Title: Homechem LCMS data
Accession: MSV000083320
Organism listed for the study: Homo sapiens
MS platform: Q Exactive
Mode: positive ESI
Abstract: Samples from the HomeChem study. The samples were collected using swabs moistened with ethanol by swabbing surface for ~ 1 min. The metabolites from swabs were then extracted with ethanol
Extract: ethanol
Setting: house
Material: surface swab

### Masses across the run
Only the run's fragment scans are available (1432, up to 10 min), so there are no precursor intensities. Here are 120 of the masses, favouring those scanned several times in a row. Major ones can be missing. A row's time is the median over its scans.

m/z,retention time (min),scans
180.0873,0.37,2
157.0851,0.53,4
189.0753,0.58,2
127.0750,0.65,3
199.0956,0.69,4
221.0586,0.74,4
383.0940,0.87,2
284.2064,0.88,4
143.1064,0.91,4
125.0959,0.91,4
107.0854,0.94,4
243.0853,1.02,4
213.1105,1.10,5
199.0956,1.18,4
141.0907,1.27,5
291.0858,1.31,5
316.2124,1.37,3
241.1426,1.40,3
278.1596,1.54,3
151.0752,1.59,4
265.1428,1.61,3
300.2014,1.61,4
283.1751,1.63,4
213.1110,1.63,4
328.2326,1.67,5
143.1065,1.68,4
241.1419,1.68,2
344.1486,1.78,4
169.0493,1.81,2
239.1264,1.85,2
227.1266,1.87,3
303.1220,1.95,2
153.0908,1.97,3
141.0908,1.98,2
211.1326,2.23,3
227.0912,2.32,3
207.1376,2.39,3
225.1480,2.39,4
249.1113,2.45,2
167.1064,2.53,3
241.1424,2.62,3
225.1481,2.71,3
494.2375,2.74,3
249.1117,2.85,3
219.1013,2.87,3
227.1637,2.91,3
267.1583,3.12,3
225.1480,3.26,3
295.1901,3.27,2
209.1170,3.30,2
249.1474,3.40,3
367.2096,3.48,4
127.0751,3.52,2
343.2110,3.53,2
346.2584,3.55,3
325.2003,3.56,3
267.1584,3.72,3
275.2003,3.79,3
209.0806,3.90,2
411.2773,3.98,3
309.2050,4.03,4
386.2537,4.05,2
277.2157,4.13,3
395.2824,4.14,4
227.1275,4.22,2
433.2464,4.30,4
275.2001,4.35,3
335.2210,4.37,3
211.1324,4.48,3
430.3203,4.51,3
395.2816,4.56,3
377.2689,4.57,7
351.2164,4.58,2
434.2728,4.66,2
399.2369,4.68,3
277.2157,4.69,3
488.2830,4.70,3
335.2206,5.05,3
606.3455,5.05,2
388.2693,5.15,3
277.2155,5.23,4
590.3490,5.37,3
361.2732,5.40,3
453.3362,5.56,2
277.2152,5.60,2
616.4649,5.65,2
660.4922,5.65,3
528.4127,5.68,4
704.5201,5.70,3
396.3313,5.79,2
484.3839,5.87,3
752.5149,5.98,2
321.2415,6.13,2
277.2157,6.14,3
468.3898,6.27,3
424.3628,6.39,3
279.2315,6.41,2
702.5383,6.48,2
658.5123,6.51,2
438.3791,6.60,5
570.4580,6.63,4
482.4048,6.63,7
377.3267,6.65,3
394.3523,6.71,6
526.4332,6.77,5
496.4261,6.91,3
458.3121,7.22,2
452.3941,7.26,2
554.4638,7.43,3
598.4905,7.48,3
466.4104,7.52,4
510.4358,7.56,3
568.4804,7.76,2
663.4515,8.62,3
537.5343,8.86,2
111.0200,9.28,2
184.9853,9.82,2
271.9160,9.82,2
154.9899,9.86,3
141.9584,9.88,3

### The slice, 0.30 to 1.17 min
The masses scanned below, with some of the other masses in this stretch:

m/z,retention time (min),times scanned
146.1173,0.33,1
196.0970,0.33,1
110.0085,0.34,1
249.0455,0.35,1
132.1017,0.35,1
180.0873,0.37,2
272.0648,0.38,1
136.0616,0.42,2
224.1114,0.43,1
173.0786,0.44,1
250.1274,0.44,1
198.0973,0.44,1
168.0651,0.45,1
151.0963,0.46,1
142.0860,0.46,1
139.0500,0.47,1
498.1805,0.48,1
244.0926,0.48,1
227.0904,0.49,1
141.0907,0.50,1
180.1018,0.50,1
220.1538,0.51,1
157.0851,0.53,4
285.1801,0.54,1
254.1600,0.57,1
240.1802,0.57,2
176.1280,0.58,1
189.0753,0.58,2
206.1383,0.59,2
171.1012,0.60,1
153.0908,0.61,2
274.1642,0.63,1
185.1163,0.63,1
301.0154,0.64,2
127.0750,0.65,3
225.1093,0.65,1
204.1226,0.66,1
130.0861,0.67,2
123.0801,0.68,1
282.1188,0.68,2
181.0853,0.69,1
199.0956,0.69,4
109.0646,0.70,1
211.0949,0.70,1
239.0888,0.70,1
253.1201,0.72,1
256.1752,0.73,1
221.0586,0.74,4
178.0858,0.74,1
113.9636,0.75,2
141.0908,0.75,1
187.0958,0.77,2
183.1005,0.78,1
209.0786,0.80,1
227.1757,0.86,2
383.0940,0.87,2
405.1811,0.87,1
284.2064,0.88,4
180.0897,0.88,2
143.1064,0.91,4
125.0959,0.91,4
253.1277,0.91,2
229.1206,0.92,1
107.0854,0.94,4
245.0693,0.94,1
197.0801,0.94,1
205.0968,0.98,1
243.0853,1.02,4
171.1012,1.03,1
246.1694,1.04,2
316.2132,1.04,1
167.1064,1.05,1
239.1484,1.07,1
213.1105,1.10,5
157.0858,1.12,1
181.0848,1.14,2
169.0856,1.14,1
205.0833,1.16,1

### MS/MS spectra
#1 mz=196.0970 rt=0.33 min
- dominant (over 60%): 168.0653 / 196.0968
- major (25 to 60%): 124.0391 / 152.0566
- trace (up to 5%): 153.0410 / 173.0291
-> C10H14NO3+; most likely C10H14NO3 as [M]+. No structure assigned. (p = 0.84).
Assigned peaks:
  196.0968 = C10H14NO3+ precursor
  168.0653 = C8H10NO3+
  124.0391 = C6H6NO2+
Ranked candidates for C10H14NO3 [M]+:
  0.17 CCOC(=O)c1ccc[n+](CCO)c1 (in silico)
  0.04 CCOC(=O)c1cc[n+](CCO)cc1 (in silico)
  0.79 none of these

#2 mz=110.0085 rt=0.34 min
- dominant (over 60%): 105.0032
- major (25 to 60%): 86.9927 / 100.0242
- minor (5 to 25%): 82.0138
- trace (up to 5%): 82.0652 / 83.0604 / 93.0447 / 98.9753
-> Reads as magnesium adduct ion (MgC3H4NO2+). (p = 0.96)

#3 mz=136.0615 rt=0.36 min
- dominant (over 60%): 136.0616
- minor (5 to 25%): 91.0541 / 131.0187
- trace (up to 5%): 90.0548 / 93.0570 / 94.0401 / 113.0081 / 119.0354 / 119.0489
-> Composition C5H6N5+; not identified further.

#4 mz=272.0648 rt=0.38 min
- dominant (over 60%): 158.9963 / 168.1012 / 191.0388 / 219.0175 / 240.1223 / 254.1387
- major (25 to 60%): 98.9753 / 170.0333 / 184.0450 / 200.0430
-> No formula scored well. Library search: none.

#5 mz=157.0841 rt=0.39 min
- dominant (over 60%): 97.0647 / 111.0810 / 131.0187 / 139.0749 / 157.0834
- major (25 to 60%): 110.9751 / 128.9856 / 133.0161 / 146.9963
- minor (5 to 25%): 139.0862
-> By mass alone: 97.0647 C6H9O+. No formula scored well. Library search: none.

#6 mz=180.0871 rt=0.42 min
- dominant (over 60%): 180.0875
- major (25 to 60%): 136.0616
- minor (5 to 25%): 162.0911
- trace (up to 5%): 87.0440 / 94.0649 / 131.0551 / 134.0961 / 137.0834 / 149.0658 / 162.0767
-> Best ion formula, uncertain: C7H10N5O+. (p = 0.61).
Assigned peaks:
  180.0875 = C7H10N5O+ precursor
  162.0767 = C7H8N5+
  136.0616 = C5H6N5+
Ranked candidates for C7H9N5O [M+H]+:
  0.29 2-(6-aminopurin-9-yl)ethanol, Nc1ncnc2c1ncn2CCO
  0.11 2-(6-imino-7H-purin-1-yl)ethanol, N=c1c2[nH]cnc2ncn1CCO
  0.60 none of these

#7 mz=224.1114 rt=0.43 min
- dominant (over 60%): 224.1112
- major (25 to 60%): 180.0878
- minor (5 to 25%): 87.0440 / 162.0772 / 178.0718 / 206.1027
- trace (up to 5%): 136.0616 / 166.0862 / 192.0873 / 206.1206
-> By mass alone: 87.0440 C4H7O2+. No formula scored well. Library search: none.

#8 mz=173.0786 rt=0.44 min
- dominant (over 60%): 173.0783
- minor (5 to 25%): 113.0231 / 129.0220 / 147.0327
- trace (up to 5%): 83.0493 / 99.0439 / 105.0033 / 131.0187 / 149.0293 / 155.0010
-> By mass alone: 113.0231 C5H5O3+, 99.0439 C5H7O2+. No formula scored well. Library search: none.

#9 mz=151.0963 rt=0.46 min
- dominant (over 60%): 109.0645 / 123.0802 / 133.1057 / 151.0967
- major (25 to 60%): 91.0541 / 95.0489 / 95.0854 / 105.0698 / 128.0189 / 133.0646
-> Best ion formula, uncertain: C6H15O4+. Much of the strong signal is not assigned to this ion.

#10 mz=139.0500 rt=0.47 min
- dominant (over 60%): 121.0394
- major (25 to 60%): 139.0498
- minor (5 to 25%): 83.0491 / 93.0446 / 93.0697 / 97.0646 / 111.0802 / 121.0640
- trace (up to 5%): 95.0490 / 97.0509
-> Tentatively Urocanic acid, O=C(O)C=Cc1cnc[nH]1 (C6H6N2O2, [M+H]+). (p = 0.65).
Assigned peaks:
  139.0498 = C6H7N2O2+ precursor
  121.0394 = C6H5N2O+
  93.0446 = C5H5N2+
  83.0491 = C5H7O+
Ranked candidates for C6H6N2O2 [M+H]+:
  0.65 Urocanic acid, O=C(O)C=Cc1cnc[nH]1
  0.35 none of these

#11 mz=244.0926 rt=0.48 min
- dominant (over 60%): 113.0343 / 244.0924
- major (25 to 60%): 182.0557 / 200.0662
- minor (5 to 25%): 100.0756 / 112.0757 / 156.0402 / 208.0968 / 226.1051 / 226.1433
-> Best ion formula, uncertain: C9H14N3O5+. A better scan would help confirm this. (p = 0.75).
Assigned peaks:
  244.0924 = C9H14N3O5+ precursor
  200.0662 = C7H10N3O4+
  182.0557 = C7H8N3O3+
  156.0402 = C5H6N3O3+
  113.0343 = C4H5N2O2+
  112.0757 = C6H10NO+
  100.0756 = C5H10NO+

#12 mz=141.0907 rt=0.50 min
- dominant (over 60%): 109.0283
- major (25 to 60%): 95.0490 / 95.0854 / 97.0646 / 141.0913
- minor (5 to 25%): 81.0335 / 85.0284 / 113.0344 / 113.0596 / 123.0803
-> Composition C8H13O2+; not identified further. (p = 0.99).
Assigned peaks:
  141.0913 = C8H13O2+ precursor
  123.0803 = C8H11O+
  113.0596 = C6H9O2+
  97.0646 = C6H9O+
  95.0854 = C7H11+
  95.0490 = C6H7O+
  85.0284 = C4H5O2+
  81.0335 = C5H5O+

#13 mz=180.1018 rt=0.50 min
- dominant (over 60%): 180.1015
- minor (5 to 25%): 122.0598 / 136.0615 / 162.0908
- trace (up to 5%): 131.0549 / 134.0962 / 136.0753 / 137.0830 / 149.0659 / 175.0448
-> C10H14NO2+; most likely C10H13NO2 as [M+H]+. No structure assigned. (p = 0.75).
Assigned peaks:
  180.1015 = C10H14NO2+ precursor
  162.0908 = C10H12NO+
  137.0830 = C8H11NO+•
  136.0753 = C8H10NO+
  134.0962 = C9H12N+
  122.0598 = C7H8NO+
Ranked candidates for C10H13NO2 [M+H]+:
  0.06 Maltoxazine, O=C1CCC2=C1N1CCCC1OC2
  0.04 CC(O)=C1CC(=O)C2=C1CCCN2
  0.90 none of these

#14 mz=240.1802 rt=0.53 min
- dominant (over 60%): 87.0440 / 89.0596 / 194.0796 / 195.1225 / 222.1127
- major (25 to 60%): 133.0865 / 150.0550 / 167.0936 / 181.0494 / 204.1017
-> Best ion formula, uncertain: C10H26NO5+.

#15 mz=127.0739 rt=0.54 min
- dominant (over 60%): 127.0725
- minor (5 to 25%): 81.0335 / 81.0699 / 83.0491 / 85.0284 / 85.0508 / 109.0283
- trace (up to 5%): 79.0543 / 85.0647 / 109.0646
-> By mass alone: 109.0646 C7H9O+, 85.0647 C5H9O+, 85.0284 C4H5O2+, 83.0491 C5H7O+, 81.0699 C6H9+, 81.0335 C5H5O+, 79.0543 C6H7+. No formula scored well. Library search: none.

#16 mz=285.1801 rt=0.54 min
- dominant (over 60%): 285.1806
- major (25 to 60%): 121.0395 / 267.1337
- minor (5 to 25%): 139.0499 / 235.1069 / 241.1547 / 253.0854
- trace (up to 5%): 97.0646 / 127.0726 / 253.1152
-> By mass alone: 139.0499 C6H7N2O2+, 97.0646 C6H9O+. No formula scored well. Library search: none.

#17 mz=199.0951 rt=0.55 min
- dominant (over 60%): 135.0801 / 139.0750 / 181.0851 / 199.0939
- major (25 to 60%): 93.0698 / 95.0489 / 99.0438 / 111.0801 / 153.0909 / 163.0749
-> Losses from the precursor: H2O to 181.0851, 2 H2O to 163.0749, C2H4O2 to 139.0750, CH2O2 + H2O to 135.0801. By mass alone: 153.0909 C9H13O2+, 135.0801 C9H11O+, 111.0801 C7H11O+, 99.0438 C5H7O2+, 95.0489 C6H7O+, 93.0698 C7H9+. No formula scored well. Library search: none.

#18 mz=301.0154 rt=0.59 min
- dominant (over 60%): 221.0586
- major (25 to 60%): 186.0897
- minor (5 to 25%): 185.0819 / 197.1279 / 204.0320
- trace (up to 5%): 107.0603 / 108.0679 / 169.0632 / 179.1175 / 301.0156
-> Losses from the precursor: SO3 to 221.0586. Formula candidates: C10H10ClN4O3S+ 0.17. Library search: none.

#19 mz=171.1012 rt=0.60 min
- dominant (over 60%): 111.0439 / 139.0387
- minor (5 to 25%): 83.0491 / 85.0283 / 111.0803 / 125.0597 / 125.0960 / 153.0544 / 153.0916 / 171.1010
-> C9H15O3+; most likely C9H14O3 as [M+H]+. No structure assigned. (p = 0.81).
Assigned peaks:
  171.1010 = C9H15O3+ precursor
  153.0916 = C9H13O2+
  125.0960 = C8H13O+
  125.0597 = C7H9O2+
  111.0803 = C7H11O+
  111.0439 = C6H7O2+
  85.0283 = C4H5O2+
  83.0491 = C5H7O+

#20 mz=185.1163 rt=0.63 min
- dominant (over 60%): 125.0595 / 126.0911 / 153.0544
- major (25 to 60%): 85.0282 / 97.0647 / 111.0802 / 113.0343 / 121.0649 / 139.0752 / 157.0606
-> Best ion formula, uncertain: C10H17O3+. A better scan would help confirm this.

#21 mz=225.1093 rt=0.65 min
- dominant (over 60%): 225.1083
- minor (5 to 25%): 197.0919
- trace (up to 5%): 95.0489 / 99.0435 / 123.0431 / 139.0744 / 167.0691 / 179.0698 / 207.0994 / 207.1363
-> C10H18NaO4+; most likely C10H18O4 as [M+Na]+. No structure assigned. A better scan would help confirm this. (p = 0.72).
Assigned peaks:
  225.1083 = C10H18NaO4+ precursor
  207.0994 = C10H16NaO3+
  139.0744 = C8H11O2+
  123.0431 = C7H7O2+
  99.0435 = C5H7O2+
  95.0489 = C6H7O+

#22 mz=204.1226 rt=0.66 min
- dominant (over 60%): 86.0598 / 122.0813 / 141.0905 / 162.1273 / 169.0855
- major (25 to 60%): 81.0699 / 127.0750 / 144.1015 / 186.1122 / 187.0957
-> Composition C9H18NO4+; not identified further. A better scan would help confirm this. (p = 0.97).
Assigned peaks:
  187.0957 = C9H15O4+
  186.1122 = C9H16NO3+
  169.0855 = C9H13O3+
  144.1015 = C7H14NO2+
  141.0905 = C8H13O2+
  127.0750 = C7H11O2+
  122.0813 = C4H12NO3+
  86.0598 = C4H8NO+
  81.0699 = C6H9+

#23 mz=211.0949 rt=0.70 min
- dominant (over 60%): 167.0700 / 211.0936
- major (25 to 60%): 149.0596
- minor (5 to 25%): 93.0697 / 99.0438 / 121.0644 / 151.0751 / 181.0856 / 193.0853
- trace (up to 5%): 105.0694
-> Losses from the precursor: CH2O to 181.0856. By mass alone: 167.0700 C9H11O3+, 151.0751 C9H11O2+, 121.0644 C8H9O+, 99.0438 C5H7O2+, 93.0697 C7H9+. No formula scored well. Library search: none.

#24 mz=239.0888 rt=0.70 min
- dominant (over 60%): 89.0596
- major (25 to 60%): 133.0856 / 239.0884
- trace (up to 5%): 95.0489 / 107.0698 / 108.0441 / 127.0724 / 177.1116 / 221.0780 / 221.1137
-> C10H16NaO5+; most likely C10H16O5 as [M+Na]+. No structure assigned. A better scan would help confirm this. (p = 0.87).
Assigned peaks:
  239.0884 = C10H16NaO5+ precursor
  133.0856 = C6H13O3+
  89.0596 = C4H9O2+

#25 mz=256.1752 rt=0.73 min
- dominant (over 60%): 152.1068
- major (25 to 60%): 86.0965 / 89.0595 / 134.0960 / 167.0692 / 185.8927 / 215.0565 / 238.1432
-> Best ion formula, uncertain: C10H26NO6+. Another ion of the same compound would help confirm this. (p = 0.81).
Assigned peaks:
  152.1068 = C9H14NO+
  89.0595 = C4H9O2+

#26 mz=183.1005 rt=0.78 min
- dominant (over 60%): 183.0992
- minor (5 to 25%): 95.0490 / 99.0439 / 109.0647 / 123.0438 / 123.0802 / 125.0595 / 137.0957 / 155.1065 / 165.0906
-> Losses from the precursor: H2O to 165.0906, CO to 155.1065, CH2O2 to 137.0957, C2H4O2 to 123.0802. By mass alone: 155.1065 C9H15O2+, 137.0957 C9H13O+, 125.0595 C7H9O2+, 123.0802 C8H11O+, 123.0438 C7H7O2+, 109.0647 C7H9O+, 99.0439 C5H7O2+, 95.0490 C6H7O+. No formula scored well. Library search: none. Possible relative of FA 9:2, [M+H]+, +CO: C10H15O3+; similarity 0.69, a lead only.

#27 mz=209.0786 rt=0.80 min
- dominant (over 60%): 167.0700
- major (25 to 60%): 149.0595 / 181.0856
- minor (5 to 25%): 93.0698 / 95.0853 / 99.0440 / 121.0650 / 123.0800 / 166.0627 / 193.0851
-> Best ion formula, uncertain: C9H14NaO4+. Another ion of the same compound would help confirm this. (p = 0.71).
Assigned peaks:
  167.0700 = C9H11O3+
  149.0595 = C9H9O2+
  123.0800 = C8H11O+
  121.0650 = C8H9O+
  99.0440 = C5H7O2+
  95.0853 = C7H11+
  93.0698 = C7H9+

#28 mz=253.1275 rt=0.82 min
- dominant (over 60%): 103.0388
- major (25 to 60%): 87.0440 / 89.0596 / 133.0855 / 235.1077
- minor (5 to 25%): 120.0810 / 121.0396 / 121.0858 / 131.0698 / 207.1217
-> Composition C10H21O7+; not identified further. A better scan would help confirm this. (p = 0.95).
Assigned peaks:
  207.1217 = C9H19O5+
  133.0855 = C6H13O3+
  131.0698 = C6H11O3+
  121.0858 = C5H13O3+
  103.0388 = C4H7O3+
  89.0596 = C4H9O2+
  87.0440 = C4H7O2+

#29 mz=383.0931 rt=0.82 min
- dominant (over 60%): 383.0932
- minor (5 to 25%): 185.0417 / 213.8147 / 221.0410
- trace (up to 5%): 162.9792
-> Tentatively COc1cc(C(=O)OC2OC(CO)C(O)C(O)C2O)cc(O)c1OC or a related isomer (C15H20O10, [M+Na]+). A better scan would help confirm this. (p = 0.70).
Assigned peaks:
  383.0932 = C15H20NaO10+ precursor
  221.0410 = C9H10NaO5+
  185.0417 = C6H10NaO5+

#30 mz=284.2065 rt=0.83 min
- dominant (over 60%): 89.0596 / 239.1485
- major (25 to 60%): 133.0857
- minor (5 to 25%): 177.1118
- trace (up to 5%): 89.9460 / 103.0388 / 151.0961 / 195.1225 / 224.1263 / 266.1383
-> Tentatively 3,6,9,12,15-Pentaoxaheptadecan-1-ol, CCOCCOCCOCCOCCOCCO (C12H26O6, [M+NH4]+). (p = 0.55).
Assigned peaks:
  239.1485 = C10H23O6+
  195.1225 = C8H19O5+
  151.0961 = C6H15O4+
  133.0857 = C6H13O3+
  89.0596 = C4H9O2+
Ranked candidates for C12H26O6 [M+NH4]+:
  0.55 3,6,9,12,15-Pentaoxaheptadecan-1-ol, CCOCCOCCOCCOCCOCCO
  0.45 none of these

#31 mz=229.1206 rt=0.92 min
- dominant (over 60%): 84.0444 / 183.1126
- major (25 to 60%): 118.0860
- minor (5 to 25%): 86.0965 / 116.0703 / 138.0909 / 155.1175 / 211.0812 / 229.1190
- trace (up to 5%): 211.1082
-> By mass alone: 86.0965 C5H12N+. Often a marker: 86.0965 (leucine or isoleucine immonium); isomers are possible. No formula scored well. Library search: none.

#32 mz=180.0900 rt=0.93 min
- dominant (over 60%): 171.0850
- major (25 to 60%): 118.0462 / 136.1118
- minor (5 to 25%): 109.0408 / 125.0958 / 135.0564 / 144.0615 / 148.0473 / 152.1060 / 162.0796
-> Losses from the precursor: H2O to 162.0796. No formula scored well. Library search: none.

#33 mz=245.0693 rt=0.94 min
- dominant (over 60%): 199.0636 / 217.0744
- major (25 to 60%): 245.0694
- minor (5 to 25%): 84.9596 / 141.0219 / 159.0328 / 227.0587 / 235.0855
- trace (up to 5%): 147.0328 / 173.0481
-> Reads as metal adduct ion. (p = 0.85)

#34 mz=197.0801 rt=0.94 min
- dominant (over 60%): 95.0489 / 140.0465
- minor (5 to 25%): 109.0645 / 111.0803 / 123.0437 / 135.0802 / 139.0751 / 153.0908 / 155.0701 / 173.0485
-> C10H13O4+; most likely C10H12O4 as [M+H]+. No structure assigned. (p = 0.76).
Assigned peaks:
  155.0701 = C8H11O3+
  153.0908 = C9H13O2+
  140.0465 = C7H8O3+•
  139.0751 = C8H11O2+
  135.0802 = C9H11O+
  123.0437 = C7H7O2+
  111.0803 = C7H11O+
  109.0645 = C7H9O+
  95.0489 = C6H7O+
Ranked candidates for C10H12O4 [M+H]+:
  0.10 3',5'-Dimethoxy-4'-hydroxyacetophenone, COc1cc(C(C)=O)cc(OC)c1O
  0.90 none of these

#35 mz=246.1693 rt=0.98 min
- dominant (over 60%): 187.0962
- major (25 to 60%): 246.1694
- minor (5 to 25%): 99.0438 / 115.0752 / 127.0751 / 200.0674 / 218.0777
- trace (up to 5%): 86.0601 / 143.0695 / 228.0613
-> C12H24NO4+; most likely C12H24NO4 as [M]+. No structure assigned. (p = 0.90). Likely class: Organonitrogen compounds.
Assigned peaks:
  246.1694 = C12H24NO4+ precursor
  187.0962 = C9H15O4+
  143.0695 = C7H11O3+
  127.0751 = C7H11O2+
  115.0752 = C6H11O2+
  99.0438 = C5H7O2+
  86.0601 = C4H8NO+

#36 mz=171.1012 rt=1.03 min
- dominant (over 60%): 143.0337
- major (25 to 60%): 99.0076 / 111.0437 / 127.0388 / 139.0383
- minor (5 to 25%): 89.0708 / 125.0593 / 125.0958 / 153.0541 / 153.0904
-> C9H15O3+; most likely C9H14O3 as [M+H]+. No structure assigned. (p = 0.82).
Assigned peaks:
  153.0904 = C9H13O2+
  127.0388 = C6H7O3+
  125.0958 = C8H13O+
  125.0593 = C7H9O2+
  111.0437 = C6H7O2+
  99.0076 = C4H3O3+
Ranked candidates for C9H14O3 [M+H]+:
  0.16 4-hydroxybut-2-enyl 2-methylbut-2-enoate, CC=C(C)C(=O)OCC=CCO
  0.07 4-hydroxybut-2-enyl 3-methylbut-2-enoate, CC(C)=CC(=O)OCC=CCO
  0.04 2-(Diethoxymethyl)furan, CCOC(OCC)c1ccco1
  0.73 none of these

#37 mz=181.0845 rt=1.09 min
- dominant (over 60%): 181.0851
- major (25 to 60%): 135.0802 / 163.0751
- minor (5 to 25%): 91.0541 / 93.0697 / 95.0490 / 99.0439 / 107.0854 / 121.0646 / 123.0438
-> Losses from the precursor: H2O to 163.0751, CH2O2 to 135.0802, C2H4O2 to 121.0646, C2H2O3 to 107.0854. By mass alone: 135.0802 C9H11O+, 123.0438 C7H7O2+, 121.0646 C8H9O+, 107.0854 C8H11+, 99.0439 C5H7O2+, 95.0490 C6H7O+, 93.0697 C7H9+, 91.0541 C7H7+. Often a marker: 91.0541 (benzyl or tropylium); isomers are possible. No formula scored well. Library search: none.

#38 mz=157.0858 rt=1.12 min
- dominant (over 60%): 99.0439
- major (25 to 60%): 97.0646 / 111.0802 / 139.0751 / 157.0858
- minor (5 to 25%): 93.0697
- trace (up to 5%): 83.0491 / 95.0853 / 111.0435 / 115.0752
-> Composition C8H13O3+; not identified further. A better scan would help confirm this. (p = 0.96).
Assigned peaks:
  157.0858 = C8H13O3+ precursor
  139.0751 = C8H11O2+
  115.0752 = C6H11O2+
  111.0802 = C7H11O+
  111.0435 = C6H7O2+
  99.0439 = C5H7O2+
  97.0646 = C6H9O+
  93.0697 = C7H9+
  83.0491 = C5H7O+

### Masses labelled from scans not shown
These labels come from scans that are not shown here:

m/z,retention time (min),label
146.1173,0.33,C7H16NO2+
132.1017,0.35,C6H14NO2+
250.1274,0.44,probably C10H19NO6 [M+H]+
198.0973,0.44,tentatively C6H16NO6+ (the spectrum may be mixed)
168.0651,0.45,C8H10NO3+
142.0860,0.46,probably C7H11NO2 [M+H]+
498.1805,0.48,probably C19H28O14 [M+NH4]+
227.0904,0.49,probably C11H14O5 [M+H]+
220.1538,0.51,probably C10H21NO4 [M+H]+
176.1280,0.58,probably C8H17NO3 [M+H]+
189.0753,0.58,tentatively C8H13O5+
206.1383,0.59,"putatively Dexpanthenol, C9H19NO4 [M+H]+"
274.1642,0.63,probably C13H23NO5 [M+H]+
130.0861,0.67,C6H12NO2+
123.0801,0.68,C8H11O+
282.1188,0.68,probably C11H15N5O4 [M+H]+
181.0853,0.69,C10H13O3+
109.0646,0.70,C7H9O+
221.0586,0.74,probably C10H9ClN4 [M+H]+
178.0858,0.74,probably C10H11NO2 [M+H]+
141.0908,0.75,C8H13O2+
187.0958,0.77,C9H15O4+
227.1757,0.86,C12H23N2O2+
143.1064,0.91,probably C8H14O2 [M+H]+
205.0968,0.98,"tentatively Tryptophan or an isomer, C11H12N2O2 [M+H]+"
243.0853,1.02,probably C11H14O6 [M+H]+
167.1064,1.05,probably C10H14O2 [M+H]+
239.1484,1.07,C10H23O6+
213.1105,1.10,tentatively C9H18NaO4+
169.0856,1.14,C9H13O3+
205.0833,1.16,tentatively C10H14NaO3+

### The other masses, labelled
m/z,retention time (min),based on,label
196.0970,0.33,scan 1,probably C10H14NO3 [M]+
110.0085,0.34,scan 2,probably a magnesium adduct ion
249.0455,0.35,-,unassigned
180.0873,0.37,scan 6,tentatively C7H10N5O+
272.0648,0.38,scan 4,unassigned
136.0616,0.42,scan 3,probably C5H6N5+
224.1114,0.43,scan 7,unassigned
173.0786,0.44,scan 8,unassigned
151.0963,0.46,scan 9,tentatively C6H15O4+ (the spectrum may be mixed)
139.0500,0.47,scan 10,"tentatively Urocanic acid, C6H6N2O2 [M+H]+"
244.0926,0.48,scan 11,tentatively C9H14N3O5+
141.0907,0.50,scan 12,C8H13O2+
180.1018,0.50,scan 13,probably C10H13NO2 [M+H]+
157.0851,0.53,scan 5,unassigned
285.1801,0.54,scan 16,unassigned
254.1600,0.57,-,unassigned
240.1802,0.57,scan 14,tentatively C10H26NO5+
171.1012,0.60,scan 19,probably C9H14O3 [M+H]+
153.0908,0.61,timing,probably [M+H-H2O]+ of the molecule that gives 171.1012 (C9H14O3)
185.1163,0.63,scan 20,tentatively C10H17O3+
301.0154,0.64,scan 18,unassigned
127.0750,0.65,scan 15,unassigned
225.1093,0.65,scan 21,probably C10H18O4 [M+Na]+
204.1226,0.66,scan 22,probably C9H18NO4+
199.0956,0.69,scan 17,unassigned
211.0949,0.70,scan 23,unassigned
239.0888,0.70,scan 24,probably C10H16O5 [M+Na]+
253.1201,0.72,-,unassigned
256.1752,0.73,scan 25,tentatively C10H26NO6+
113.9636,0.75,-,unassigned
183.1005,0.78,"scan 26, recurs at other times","unassigned (perhaps background, or a peak's tail)"
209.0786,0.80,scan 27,tentatively C9H14NaO4+
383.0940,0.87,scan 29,"tentatively COc1cc(C(=O)OC2OC(CO)C(O)C(O)C2O)cc(O)c1OC or an isomer, C15H20O10 [M+Na]+"
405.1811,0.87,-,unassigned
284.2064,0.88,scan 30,"tentatively 3,6,9,12,15-Pentaoxaheptadecan-1-ol, C12H26O6 [M+NH4]+, usually a lab contaminant"
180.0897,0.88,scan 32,unassigned
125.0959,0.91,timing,probably [M+H-H2O]+ of the molecule that gives 143.1064 (C8H14O2)
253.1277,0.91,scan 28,probably C10H21O7+
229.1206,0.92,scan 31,unassigned
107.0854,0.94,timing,probably [M+H-2H2O]+ of the molecule that gives 143.1064 (C8H14O2)
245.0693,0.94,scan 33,probably a metal adduct ion
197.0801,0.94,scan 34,probably C10H12O4 [M+H]+
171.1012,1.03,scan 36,probably C9H14O3 [M+H]+
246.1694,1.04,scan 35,probably C12H24NO4 [M]+
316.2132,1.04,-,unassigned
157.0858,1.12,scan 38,probably C8H13O3+
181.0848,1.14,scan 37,unassigned

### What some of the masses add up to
- At 0.60 min, 2 masses probably come from one molecule, C9H14O3: 171.1012 [M+H]+ and 153.0908 [M+H-H2O]+.
- At 0.91 min, 3 masses probably come from one molecule, C8H14O2: 143.1064 [M+H]+, 125.0959 [M+H-H2O]+ and 107.0854 [M+H-2H2O]+.